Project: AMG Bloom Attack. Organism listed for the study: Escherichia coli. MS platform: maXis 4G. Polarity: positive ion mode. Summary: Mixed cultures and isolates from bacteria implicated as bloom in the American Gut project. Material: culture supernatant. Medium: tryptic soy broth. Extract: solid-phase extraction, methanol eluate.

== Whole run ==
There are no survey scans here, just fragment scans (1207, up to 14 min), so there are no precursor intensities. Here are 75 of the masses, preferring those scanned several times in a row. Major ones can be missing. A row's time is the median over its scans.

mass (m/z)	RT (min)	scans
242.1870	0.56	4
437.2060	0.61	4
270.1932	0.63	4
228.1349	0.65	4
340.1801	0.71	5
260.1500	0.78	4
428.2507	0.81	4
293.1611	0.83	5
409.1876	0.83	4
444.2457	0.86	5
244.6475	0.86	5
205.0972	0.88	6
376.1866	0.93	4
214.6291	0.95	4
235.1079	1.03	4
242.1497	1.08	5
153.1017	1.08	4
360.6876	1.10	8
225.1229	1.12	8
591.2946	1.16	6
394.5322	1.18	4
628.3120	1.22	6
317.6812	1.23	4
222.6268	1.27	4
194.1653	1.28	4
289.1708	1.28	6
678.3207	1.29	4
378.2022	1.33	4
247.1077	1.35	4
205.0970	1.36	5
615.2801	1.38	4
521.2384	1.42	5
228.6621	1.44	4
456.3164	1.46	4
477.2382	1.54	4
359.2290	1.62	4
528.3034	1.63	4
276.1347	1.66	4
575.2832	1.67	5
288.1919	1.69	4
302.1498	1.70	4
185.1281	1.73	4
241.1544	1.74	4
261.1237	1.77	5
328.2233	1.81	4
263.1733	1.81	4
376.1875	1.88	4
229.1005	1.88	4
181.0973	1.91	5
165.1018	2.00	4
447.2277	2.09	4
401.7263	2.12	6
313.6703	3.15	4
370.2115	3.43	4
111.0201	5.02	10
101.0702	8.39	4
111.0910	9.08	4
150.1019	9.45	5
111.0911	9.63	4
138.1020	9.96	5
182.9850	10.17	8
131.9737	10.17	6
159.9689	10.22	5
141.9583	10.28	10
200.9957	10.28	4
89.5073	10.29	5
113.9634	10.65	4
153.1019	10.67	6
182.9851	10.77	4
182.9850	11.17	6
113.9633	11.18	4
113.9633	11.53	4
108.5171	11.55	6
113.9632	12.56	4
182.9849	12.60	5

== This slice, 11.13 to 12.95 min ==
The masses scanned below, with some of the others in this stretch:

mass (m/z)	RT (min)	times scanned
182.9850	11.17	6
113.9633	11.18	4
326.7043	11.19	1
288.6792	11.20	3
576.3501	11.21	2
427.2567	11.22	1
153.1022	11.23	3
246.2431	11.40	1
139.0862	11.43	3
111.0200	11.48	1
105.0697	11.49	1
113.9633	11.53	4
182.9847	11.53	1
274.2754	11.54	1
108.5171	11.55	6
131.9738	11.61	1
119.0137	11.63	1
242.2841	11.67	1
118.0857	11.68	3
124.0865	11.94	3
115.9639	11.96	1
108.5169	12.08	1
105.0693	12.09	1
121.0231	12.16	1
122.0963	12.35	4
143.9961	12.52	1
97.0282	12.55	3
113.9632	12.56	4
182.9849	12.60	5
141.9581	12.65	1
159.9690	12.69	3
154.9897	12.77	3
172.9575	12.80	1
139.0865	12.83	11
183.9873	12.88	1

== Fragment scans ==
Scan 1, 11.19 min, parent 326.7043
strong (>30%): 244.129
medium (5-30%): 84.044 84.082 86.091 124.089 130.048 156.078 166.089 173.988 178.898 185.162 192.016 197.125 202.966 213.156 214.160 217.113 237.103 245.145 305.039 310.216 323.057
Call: Fragments with one fitting formula: 84.082 C5H10N+. Formula: undetermined. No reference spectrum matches.

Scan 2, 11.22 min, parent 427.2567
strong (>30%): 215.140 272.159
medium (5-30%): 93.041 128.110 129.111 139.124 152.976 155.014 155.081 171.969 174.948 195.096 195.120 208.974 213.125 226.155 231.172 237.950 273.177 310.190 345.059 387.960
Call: Fragments with one fitting formula: 139.124 C8H15N2+. Formula: undetermined. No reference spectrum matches.

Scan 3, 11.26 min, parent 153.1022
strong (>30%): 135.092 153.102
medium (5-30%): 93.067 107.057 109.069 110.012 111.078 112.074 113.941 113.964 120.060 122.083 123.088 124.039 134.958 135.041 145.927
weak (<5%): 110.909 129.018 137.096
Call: Ion formula probably C8H13N2O+.

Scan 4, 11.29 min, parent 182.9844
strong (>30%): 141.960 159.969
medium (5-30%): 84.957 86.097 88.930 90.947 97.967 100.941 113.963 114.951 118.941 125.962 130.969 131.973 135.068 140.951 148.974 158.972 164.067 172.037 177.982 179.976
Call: Likely inorganic or metal-containing ion. This scan alone may not settle the call. Confidence 0.78.

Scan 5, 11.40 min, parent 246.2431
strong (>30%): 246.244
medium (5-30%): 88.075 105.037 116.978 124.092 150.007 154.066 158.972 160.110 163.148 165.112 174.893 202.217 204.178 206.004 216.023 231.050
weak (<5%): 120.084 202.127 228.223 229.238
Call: Ion formula probably C14H32NO2+. This scan alone may not settle the call.

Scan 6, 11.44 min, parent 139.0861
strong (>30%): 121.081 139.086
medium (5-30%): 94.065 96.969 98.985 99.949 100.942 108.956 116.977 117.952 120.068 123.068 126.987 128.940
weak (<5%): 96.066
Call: Ion formula probably C7H11N2O+. This scan alone may not settle the call.

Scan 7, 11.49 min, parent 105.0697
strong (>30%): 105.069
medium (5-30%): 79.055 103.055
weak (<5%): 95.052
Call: Composition C8H9+; not identified further.

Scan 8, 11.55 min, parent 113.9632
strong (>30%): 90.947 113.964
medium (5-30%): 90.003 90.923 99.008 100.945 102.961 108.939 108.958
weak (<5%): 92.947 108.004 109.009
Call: Likely inorganic or metal-containing ion. Confidence 0.80.

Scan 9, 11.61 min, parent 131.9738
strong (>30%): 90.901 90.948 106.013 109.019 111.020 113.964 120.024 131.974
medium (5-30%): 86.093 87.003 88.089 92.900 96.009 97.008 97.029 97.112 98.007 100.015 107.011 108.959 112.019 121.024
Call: Neutral losses: H2O to 113.964. Formula: undetermined. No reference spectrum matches.

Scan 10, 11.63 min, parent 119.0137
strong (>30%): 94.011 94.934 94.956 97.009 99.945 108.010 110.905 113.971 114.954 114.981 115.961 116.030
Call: Likely inorganic or metal-containing ion. This scan alone may not settle the call. Confidence 0.76.

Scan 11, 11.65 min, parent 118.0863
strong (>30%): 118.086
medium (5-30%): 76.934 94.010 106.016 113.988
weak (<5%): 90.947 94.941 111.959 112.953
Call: Ion formula probably C5H12NO2+.

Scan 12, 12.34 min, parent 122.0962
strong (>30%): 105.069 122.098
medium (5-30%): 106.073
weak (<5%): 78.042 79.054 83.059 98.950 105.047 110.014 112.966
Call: Composition C8H12N+; not identified further. Confidence 1.00.
Peak assignments:
  105.069: C8H9+ (NH3 lost)

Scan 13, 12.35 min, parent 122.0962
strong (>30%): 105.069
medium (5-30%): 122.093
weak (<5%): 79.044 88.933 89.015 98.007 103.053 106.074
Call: Composition C8H12N+; not identified further. Confidence 1.00.
Peak assignments:
  105.069: C8H9+ (NH3 lost)

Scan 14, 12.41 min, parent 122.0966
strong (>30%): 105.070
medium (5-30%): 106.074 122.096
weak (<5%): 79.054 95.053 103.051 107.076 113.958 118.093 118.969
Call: Composition C8H12N+; not identified further. Confidence 1.00.
Peak assignments:
  122.096: C8H12N+ precursor
  105.070: C8H9+ (NH3 lost)

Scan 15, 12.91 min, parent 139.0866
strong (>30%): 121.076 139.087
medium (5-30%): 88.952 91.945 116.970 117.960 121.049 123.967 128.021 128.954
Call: C7H11N2O+; most likely C7H10N2O as [M+H]+. No structure assigned. Confidence 0.91.
Ranked candidates for C7H10N2O [M+H]+:
  (5-cyclopropyl-1H-imidazol-2-yl)methanol, OCc1ncc(C2CC2)[nH]1 (14%)
  6-methyl-6,7-dihydro-5H-pyrrolo[1,2-a]imidazol-7-ol, CC1Cn2ccnc2C1O (6%)
  (2-cyclopropyl-1H-imidazol-5-yl)methanol, OCc1cnc(C2CC2)[nH]1 (5%)
  none of these (75%)
Peak assignments:
  139.087: C7H11N2O+ precursor
  121.076: C7H9N2+ (H2O lost)

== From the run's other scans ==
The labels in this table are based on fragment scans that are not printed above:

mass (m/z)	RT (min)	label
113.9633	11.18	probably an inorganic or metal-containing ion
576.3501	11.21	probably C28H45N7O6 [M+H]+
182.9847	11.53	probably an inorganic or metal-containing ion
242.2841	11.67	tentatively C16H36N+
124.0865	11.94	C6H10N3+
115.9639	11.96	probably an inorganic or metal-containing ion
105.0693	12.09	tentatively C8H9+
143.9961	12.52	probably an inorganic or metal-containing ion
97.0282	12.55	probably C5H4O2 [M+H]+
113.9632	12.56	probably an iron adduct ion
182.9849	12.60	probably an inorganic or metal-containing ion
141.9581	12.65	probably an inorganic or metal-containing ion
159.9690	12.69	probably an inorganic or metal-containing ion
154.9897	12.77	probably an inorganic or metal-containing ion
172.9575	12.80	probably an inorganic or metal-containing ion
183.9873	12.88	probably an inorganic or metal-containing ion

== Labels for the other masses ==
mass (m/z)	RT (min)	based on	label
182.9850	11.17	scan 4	probably an inorganic or metal-containing ion
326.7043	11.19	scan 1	unknown
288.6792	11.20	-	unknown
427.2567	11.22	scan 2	unknown
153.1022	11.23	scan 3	tentatively C8H13N2O+
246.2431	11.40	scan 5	tentatively C14H32NO2+
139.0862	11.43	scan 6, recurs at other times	tentatively C7H11N2O+ (perhaps background, or a peak's tail)
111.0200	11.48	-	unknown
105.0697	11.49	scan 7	probably C8H9+
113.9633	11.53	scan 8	probably an inorganic or metal-containing ion
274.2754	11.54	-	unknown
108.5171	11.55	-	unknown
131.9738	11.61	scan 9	unknown
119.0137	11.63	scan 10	probably an inorganic or metal-containing ion
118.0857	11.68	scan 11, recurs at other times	tentatively C5H12NO2+ (perhaps background, or a peak's tail)
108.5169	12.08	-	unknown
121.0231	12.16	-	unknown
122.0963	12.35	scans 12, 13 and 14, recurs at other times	C8H12N+ (perhaps background, or a peak's tail)
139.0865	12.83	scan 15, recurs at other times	probably C7H10N2O [M+H]+ (perhaps background, or a peak's tail)